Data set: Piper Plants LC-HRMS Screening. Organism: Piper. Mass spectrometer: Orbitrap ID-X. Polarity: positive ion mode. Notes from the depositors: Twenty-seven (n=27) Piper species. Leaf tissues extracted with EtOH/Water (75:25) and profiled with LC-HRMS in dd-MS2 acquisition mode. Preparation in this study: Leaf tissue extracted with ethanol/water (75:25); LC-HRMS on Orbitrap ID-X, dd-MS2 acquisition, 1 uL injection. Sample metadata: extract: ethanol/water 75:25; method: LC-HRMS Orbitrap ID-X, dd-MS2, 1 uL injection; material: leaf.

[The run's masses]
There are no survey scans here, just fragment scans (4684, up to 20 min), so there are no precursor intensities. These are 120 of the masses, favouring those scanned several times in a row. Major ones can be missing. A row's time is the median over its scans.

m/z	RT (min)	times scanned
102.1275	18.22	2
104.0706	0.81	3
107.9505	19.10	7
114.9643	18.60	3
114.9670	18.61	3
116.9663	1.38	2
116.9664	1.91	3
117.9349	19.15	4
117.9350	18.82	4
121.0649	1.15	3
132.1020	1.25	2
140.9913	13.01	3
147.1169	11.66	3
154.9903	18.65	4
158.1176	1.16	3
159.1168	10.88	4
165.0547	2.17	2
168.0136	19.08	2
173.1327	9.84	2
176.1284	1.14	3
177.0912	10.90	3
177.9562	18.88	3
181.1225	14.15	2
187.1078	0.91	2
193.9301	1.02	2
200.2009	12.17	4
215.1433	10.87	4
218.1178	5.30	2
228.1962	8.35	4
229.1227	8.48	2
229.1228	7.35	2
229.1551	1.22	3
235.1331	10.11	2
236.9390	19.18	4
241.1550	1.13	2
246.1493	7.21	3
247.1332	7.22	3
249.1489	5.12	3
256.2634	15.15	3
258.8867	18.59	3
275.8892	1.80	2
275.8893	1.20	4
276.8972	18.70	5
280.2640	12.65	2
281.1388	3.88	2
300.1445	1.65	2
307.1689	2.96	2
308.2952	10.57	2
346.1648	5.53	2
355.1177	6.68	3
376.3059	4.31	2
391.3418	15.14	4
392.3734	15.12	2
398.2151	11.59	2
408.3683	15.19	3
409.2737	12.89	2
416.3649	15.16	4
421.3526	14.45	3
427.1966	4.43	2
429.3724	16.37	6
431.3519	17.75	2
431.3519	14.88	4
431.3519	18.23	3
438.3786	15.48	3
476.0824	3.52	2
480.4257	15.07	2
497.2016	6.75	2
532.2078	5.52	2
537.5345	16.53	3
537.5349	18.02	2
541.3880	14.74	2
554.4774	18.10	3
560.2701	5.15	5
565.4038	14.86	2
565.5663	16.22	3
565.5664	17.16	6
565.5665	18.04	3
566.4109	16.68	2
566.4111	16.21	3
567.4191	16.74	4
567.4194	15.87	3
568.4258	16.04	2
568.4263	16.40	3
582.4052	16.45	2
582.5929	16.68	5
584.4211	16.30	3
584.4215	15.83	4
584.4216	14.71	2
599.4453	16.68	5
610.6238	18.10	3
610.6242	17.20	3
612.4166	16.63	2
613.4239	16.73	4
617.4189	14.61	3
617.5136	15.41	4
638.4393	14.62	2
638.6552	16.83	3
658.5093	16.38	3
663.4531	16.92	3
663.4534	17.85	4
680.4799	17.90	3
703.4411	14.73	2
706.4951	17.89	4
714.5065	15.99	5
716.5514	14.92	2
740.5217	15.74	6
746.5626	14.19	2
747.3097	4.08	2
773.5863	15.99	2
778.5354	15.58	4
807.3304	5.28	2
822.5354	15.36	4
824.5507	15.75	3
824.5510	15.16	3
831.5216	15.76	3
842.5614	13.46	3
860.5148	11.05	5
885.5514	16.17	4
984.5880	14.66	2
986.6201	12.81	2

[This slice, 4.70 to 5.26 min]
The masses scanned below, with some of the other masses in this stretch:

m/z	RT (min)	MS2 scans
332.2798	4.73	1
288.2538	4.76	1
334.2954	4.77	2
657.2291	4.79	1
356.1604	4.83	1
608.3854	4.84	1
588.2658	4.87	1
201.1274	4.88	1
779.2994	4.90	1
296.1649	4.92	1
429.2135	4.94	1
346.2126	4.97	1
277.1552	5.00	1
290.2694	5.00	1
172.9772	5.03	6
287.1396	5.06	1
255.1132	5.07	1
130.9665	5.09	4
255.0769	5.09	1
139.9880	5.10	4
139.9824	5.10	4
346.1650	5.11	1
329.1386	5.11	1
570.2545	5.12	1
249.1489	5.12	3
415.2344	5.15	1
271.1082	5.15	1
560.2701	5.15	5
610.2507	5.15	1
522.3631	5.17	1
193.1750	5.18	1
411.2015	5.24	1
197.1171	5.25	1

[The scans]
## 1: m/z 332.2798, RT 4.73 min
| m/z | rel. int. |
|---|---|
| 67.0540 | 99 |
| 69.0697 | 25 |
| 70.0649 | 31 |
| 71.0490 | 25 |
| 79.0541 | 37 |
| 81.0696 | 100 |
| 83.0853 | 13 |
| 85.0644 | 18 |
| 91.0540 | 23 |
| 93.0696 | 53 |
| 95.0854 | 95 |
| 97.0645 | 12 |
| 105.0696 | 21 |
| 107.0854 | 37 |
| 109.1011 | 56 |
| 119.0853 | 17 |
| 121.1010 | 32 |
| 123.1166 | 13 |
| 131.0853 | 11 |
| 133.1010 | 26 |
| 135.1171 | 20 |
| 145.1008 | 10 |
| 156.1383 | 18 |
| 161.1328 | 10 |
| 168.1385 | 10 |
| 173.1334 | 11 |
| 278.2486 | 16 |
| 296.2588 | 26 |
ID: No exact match. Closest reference: FA 18:1;O2 ([M+H]+ 315.2530), shifted by +17.0265 (+H3N). 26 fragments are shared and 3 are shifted. That gives C18H38NO4+. Suggests ammonia added, most simply the ammonium adduct of the same compound. The link is tentative.
Fragment ions:
  67.0540 C5H7+
  69.0697 C5H9+
  71.0490 C4H7O+
  79.0541 C6H7+
  81.0696 C6H9+
  83.0853 C6H11+
  85.0644 C5H9O+
  91.0540 C7H7+
  93.0696 C7H9+
  95.0854 C7H11+
  97.0645 C6H9O+
  105.0696 C8H9+
  107.0854 C8H11+
  109.1011 C8H13+
  119.0853 C9H11+
  121.1010 C9H13+
  123.1166 C9H15+
  131.0853 C10H11+
  135.1171 C10H15+
  145.1008 C11H13+
  156.1383 C9H18NO+
  296.2588 C18H34NO2+ (loss of 2 H2O)

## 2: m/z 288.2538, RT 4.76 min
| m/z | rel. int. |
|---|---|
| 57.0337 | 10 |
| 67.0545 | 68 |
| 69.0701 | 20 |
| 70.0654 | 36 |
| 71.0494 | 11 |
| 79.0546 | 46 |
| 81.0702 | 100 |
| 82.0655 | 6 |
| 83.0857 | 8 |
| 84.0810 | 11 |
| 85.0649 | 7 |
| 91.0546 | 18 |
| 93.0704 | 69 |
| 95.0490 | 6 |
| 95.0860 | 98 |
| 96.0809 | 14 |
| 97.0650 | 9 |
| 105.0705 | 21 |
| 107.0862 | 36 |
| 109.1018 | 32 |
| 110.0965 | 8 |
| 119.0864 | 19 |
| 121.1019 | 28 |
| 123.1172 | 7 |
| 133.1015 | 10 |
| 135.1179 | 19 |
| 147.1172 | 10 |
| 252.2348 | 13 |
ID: Likely formula C16H33NO3 ([M+H]+, ion C16H34NO3+).
Fragment ions:
  57.0337 C3H5O+
  67.0545 C5H7+
  69.0701 C5H9+
  70.0654 C4H8N+
  71.0494 C4H7O+
  79.0546 C6H7+
  81.0702 C6H9+
  82.0655 C5H8N+
  83.0857 C6H11+
  84.0810 C5H10N+
  85.0649 C5H9O+
  91.0546 C7H7+
  93.0704 C7H9+
  95.0490 C6H7O+
  95.0860 C7H11+
  96.0809 C6H10N+
  97.0650 C6H9O+
  105.0705 C8H9+
  107.0862 C8H11+
  109.1018 C8H13+
  110.0965 C7H12N+
  121.1019 C9H13+
  123.1172 C9H15+
  133.1015 C10H13+
  147.1172 C11H15+

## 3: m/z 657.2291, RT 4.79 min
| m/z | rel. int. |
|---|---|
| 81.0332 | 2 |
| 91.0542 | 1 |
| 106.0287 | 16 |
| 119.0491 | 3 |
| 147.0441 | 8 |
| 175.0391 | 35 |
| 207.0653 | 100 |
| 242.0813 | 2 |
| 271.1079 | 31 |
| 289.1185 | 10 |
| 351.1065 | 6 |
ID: Best ion formula, uncertain: C32H37N2O13+.
Fragment ions:
  106.0287 C6H4NO+
  147.0441 C9H7O2+
  175.0391 C10H7O3+
  207.0653 C11H11O4+
  271.1079 C15H15N2O3+
  289.1185 C15H17N2O4+
  351.1065 C17H19O8+

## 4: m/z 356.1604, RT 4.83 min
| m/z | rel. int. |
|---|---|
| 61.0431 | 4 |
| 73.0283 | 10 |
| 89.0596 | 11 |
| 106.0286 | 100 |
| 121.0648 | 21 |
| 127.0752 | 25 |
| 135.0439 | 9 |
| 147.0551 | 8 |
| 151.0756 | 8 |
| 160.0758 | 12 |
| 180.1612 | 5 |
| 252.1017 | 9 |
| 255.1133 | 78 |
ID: Level 4: C19H21N3O4 | [M+H]+.
Fragment ions:
  73.0283 C3H5O2+
  106.0286 C6H4NO+
  121.0648 C8H9O+
  127.0752 C7H11O2+
  135.0439 C8H7O2+
  147.0551 C8H7N2O+
  151.0756 C9H11O2+
  160.0758 C10H10NO+
  252.1017 C16H14NO2+
  255.1133 C15H15N2O2+

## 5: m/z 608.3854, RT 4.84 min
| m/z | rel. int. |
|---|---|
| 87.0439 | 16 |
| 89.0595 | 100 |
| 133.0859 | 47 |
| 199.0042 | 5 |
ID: HO-PEG13-OH, OCCOCCOCCOCCOCCOCCOCCOCCOCCOCCOCCOCCOCCO; C26H54O14, [M+NH4]+. No standard was run.
Fragment ions:
  87.0439 C4H7O2+
  89.0595 C4H9O2+ (piece *CCOCCO)
  133.0859 C6H13O3+ (piece *CCOCCOCCO)
Structure candidates for C26H54O14 [M+NH4]+, most likely first:
  HO-PEG13-OH, OCCOCCOCCOCCOCCOCCOCCOCCOCCOCCOCCOCCOCCO (0.96)
  something else (0.04)

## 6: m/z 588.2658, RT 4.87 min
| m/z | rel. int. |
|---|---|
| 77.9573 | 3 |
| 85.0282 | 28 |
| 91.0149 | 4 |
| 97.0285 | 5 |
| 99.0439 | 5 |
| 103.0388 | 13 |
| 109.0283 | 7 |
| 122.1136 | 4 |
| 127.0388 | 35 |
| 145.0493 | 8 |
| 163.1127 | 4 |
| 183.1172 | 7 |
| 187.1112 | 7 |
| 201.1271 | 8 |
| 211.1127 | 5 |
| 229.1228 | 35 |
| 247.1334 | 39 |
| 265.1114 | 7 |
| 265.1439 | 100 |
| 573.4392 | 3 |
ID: Likely formula C27H38O13 ([M+NH4]+, ion C27H42NO13+).
Fragment ions:
  85.0282 C4H5O2+
  97.0285 C5H5O2+
  99.0439 C5H7O2+
  103.0388 C4H7O3+
  109.0283 C6H5O2+
  127.0388 C6H7O3+
  145.0493 C6H9O4+
  183.1172 C14H15+
  187.1112 C13H15O+
  201.1271 C14H17O+
  229.1228 C15H17O2+
  247.1334 C15H19O3+
  265.1439 C15H21O4+
Structure candidates for C27H38O13 [M+NH4]+, most likely first:
  C=C1C(=O)OC2CC(=C)C3CC(OC4OC(CO)C(O)C(OC5OC(CO)C(O)C(O)C5O)C4O)C(=C)C3CC12 (0.06)
  C=C1C(=O)OC2CC(=C)C3CC(OC4OC(CO)C(OC5OC(CO)C(O)C(O)C5O)C(O)C4O)C(=C)C3CC12 (0.05)
  something else (0.89)

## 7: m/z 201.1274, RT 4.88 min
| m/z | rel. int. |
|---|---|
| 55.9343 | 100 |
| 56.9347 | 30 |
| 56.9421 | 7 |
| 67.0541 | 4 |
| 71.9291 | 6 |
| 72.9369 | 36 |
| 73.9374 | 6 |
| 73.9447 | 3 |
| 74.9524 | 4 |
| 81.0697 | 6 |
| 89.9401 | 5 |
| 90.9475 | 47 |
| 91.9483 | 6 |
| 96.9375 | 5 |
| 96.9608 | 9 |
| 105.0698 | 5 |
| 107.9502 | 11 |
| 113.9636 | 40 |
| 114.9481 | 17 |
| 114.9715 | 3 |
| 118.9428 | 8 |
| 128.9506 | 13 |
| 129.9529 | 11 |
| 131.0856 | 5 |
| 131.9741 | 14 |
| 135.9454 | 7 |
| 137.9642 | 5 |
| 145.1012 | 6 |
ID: Reads as inorganic or metal-containing ion.

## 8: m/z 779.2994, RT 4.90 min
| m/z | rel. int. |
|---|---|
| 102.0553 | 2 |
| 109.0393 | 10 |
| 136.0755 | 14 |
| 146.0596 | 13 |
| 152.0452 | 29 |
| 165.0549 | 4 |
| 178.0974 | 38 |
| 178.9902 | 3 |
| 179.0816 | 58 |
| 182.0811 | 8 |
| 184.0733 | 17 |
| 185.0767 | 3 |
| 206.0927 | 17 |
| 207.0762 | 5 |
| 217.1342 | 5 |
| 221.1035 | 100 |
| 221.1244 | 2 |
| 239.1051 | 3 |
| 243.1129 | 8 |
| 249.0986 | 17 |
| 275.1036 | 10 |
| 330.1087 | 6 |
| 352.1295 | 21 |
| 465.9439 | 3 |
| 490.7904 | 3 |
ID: By mass alone: 152.0452 C6H6N3O2+, 136.0755 C8H10NO+, 109.0393 C5H5N2O+. No formula scored well. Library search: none.

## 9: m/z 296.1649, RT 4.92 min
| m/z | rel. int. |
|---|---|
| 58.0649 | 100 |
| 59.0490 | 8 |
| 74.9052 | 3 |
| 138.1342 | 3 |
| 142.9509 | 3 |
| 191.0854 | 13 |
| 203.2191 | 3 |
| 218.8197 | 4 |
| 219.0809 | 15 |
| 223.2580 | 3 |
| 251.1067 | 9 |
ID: Likely formula C19H22NO2 ([M]+, ion C19H22NO2+).
Fragment ions:
  58.0649 C3H8N+
  59.0490 C3H7O+
  191.0854 C15H11+
  219.0809 C16H11O+
  251.1067 C17H15O2+ (loss of C2H7N)
Structure candidates for C19H22NO2 [M]+, most likely first:
  COc1ccc2c(c1O)-c1cccc3c1C(C2)[N+](C)(C)CC3 (0.14)
  COc1cc2c3c(c1O)-c1ccccc1CC3[N+](C)(C)CC2 (in silico) (0.12)
  Annonamine, COc1c(O)cc2c3c1-c1ccccc1CC3[N+](C)(C)CC2 (0.08)
  something else (0.66)

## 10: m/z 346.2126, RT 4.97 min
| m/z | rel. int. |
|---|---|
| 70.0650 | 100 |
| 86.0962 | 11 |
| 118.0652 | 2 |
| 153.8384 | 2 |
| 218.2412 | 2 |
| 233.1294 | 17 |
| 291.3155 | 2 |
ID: By mass alone: 86.0962 C5H12N+, 70.0650 C4H8N+. No formula scored well. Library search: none.

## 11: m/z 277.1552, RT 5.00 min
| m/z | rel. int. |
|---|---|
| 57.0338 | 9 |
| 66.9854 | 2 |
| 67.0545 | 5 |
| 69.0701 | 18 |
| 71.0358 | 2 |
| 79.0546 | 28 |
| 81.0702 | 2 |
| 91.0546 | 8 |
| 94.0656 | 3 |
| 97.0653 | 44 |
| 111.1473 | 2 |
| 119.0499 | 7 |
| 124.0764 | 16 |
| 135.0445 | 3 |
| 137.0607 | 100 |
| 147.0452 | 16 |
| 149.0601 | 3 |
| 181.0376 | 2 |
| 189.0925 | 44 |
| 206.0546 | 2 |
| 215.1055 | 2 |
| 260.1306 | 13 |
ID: By mass alone: 91.0546 C7H7+, 79.0546 C6H7+, 69.0701 C5H9+, 57.0338 C3H5O+. No formula scored well. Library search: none.

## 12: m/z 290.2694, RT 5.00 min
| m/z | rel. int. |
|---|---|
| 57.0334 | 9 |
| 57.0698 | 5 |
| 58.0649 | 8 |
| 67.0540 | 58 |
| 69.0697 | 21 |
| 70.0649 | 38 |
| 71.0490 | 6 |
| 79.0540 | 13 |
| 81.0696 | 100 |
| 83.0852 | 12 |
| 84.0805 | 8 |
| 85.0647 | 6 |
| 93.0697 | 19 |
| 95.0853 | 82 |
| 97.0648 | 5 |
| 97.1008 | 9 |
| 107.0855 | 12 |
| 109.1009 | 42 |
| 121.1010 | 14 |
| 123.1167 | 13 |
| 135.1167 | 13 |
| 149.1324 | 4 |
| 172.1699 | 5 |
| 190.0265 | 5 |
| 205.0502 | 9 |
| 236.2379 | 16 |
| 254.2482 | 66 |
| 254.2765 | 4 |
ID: Tentatively the lipid SPB 16:0;O3 (C16H35NO3, [M+H]+).
Fragment ions:
  57.0334 C3H5O+
  57.0698 C4H9+
  58.0649 C3H8N+
  67.0540 C5H7+
  69.0697 C5H9+
  70.0649 C4H8N+
  71.0490 C4H7O+
  79.0540 C6H7+
  81.0696 C6H9+
  83.0852 C6H11+
  84.0805 C5H10N+
  85.0647 C5H9O+
  93.0697 C7H9+
  95.0853 C7H11+
  97.0648 C6H9O+
  97.1008 C7H13+
  107.0855 C8H11+
  109.1009 C8H13+
  121.1010 C9H13+
  123.1167 C9H15+
  135.1167 C10H15+
  149.1324 C11H17+
  172.1699 C10H22NO+
  236.2379 C16H30N+ (loss of 3 H2O)
  254.2482 C16H32NO+ (loss of 2 H2O)

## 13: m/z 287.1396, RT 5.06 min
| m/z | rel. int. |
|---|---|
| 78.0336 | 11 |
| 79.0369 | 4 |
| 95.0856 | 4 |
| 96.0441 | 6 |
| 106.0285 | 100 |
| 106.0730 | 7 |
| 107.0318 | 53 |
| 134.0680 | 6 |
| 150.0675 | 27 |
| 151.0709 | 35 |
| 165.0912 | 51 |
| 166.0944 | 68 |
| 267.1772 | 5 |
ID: Likely formula C16H18N2O3 ([M+H]+, ion C16H19N2O3+).
Fragment ions:
  78.0336 C5H4N+
  96.0441 C5H6NO+
  106.0285 C6H4NO+
  150.0675 C9H10O2+•
  165.0912 C10H13O2+
Structure candidates for C16H18N2O3 [M+H]+, most likely first:
  N-[2-(3,4-dimethoxyphenyl)ethyl]pyridine-3-carboxamide, COc1ccc(CCNC(=O)c2cccnc2)cc1OC (0.43)
  N-[2-(3,4-dimethoxyphenyl)ethyl]pyridine-4-carboxamide, COc1ccc(CCNC(=O)c2ccncc2)cc1OC (0.21)
  something else (0.36)

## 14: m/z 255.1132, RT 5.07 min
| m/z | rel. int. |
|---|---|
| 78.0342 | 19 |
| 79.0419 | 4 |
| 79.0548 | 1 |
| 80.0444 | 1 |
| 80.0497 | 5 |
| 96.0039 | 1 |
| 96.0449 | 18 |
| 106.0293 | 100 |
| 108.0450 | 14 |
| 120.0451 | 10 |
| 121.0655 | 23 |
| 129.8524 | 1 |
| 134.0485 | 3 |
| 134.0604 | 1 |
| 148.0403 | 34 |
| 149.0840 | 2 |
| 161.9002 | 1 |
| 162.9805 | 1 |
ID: Composition C15H15N2O2+; not identified further.
Fragment ions:
  78.0342 C5H4N+
  80.0497 C5H6N+
  96.0449 C5H6NO+
  106.0293 C6H4NO+
  108.0450 C6H6NO+
  120.0451 C7H6NO+
  121.0655 C8H9O+

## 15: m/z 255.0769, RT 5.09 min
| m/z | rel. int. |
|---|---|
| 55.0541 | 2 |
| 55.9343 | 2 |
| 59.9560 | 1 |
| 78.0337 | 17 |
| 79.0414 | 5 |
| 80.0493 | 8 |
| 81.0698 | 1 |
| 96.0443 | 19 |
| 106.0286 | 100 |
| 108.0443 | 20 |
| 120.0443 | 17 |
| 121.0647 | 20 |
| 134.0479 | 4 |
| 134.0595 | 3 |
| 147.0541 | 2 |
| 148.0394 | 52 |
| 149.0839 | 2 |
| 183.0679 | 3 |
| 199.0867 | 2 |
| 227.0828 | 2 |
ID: Likely formula C14H10N2O3 ([M+H]+, ion C14H11N2O3+).
Fragment ions:
  78.0337 C5H4N+
  80.0493 C5H6N+
  96.0443 C5H6NO+
  106.0286 C6H4NO+
  108.0443 C6H6NO+
  120.0443 C7H6NO+
  148.0394 C8H6NO2+
Structure candidates for C14H10N2O3 [M+H]+, most likely first:
  N-(3-oxo-1H-2-benzofuran-5-yl)pyridine-3-carboxamide, O=C(Nc1ccc2c(c1)C(=O)OC2)c1cccnc1 (0.11)
  3-methyl-6-(pyridine-3-carbonyl)-1,3-benzoxazol-2-one, Cn1c(=O)oc2cc(C(=O)c3cccnc3)ccc21 (0.06)
  N-(1-oxo-3H-2-benzofuran-5-yl)pyridine-3-carboxamide, O=C(Nc1ccc2c(c1)COC2=O)c1cccnc1 (0.04)
  something else (0.79)

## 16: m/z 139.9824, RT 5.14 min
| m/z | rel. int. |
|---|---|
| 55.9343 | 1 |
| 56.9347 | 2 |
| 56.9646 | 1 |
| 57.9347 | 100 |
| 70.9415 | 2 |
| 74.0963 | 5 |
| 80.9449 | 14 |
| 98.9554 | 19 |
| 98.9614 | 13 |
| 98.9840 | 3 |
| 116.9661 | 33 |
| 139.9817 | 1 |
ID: Reads as inorganic or metal-containing ion.

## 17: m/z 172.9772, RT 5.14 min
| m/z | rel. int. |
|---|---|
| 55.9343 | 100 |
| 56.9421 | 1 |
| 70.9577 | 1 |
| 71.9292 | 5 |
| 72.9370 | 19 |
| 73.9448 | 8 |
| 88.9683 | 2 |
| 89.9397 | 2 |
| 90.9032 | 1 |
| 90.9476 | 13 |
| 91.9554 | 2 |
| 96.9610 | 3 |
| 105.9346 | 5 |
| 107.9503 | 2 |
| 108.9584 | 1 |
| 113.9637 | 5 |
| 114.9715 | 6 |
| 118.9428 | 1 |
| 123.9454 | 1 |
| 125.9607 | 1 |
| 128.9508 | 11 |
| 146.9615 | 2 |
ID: Reads as inorganic or metal-containing ion.

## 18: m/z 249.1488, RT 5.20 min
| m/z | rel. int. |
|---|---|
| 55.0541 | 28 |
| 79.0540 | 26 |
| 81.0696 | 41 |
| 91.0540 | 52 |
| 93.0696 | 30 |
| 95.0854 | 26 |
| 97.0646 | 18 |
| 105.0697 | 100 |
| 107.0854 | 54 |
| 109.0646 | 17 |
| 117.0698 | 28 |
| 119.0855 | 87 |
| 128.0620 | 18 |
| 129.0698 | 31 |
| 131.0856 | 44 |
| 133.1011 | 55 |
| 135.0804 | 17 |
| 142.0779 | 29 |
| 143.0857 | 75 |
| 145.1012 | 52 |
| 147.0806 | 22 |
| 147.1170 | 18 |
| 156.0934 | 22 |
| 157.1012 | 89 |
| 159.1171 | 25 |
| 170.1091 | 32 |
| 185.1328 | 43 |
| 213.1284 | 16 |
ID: Composition C15H21O3+; not identified further.
Fragment ions:
  55.0541 C4H7+
  79.0540 C6H7+
  81.0696 C6H9+
  91.0540 C7H7+
  93.0696 C7H9+
  95.0854 C7H11+
  97.0646 C6H9O+
  105.0697 C8H9+
  107.0854 C8H11+
  109.0646 C7H9O+
  117.0698 C9H9+
  119.0855 C9H11+
  128.0620 C10H8+•
  129.0698 C10H9+
  131.0856 C10H11+
  133.1011 C10H13+
  135.0804 C9H11O+
  142.0779 C11H10+•
  143.0857 C11H11+
  145.1012 C11H13+
  147.0806 C10H11O+
  147.1170 C11H15+
  156.0934 C12H12+•
  157.1012 C12H13+ (loss of C3H8O3)
  159.1171 C12H15+ (loss of C3H6O3)
  170.1091 C13H14+•
  185.1328 C14H17+ (loss of CH2O2 + H2O)

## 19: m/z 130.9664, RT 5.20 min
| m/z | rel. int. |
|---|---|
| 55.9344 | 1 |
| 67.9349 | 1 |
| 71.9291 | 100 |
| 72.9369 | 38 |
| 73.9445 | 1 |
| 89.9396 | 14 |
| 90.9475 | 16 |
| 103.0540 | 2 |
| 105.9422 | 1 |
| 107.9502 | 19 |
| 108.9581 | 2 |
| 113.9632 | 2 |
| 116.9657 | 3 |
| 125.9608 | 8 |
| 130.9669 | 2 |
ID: Reads as inorganic or metal-containing ion.

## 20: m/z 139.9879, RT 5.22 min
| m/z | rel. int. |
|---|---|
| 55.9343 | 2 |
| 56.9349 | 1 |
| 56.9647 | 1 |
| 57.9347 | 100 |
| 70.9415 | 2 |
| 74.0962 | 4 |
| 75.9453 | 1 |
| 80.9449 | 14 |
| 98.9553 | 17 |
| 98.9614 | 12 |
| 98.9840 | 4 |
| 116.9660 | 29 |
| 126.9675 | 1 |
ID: Reads as inorganic or metal-containing ion.

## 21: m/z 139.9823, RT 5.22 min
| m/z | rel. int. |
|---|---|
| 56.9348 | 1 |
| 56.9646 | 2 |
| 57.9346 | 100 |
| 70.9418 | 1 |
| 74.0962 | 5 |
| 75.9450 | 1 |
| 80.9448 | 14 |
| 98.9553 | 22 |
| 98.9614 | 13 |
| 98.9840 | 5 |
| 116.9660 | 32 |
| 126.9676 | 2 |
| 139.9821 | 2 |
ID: Reads as inorganic or metal-containing ion.

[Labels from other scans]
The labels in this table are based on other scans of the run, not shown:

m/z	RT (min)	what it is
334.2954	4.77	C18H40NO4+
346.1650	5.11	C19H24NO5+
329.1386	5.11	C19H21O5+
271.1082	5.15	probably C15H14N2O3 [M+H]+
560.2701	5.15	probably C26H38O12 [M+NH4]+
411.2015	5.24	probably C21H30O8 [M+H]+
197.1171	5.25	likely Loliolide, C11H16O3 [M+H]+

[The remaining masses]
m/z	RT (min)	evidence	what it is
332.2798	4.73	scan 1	C18H38NO4+
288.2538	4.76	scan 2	probably C16H33NO3 [M+H]+
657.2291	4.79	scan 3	tentatively C32H37N2O13+
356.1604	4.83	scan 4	probably C19H21N3O4 [M+H]+
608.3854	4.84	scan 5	HO-PEG13-OH, C26H54O14 [M+NH4]+, usually a lab contaminant
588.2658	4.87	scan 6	probably C27H38O13 [M+NH4]+
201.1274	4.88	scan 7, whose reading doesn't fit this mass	no label
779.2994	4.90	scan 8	no label
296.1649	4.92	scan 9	probably C19H22NO2 [M]+
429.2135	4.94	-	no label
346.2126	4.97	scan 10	no label
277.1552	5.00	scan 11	no label
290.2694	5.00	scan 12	tentatively SPB 16:0;O3, C16H35NO3 [M+H]+
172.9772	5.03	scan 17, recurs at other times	probably an inorganic or metal-containing ion (perhaps background, or a peak's tail)
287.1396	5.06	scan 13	probably C16H18N2O3 [M+H]+
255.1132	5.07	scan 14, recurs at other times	C15H15N2O2+ (perhaps background, or a peak's tail)
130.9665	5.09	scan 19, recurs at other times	probably an inorganic or metal-containing ion (perhaps background, or a peak's tail)
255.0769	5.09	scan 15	probably C14H10N2O3 [M+H]+
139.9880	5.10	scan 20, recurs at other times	probably an inorganic or metal-containing ion (perhaps background, or a peak's tail)
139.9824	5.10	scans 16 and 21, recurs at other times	probably an inorganic or metal-containing ion (perhaps background, or a peak's tail)
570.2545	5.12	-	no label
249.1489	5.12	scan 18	C15H21O3+
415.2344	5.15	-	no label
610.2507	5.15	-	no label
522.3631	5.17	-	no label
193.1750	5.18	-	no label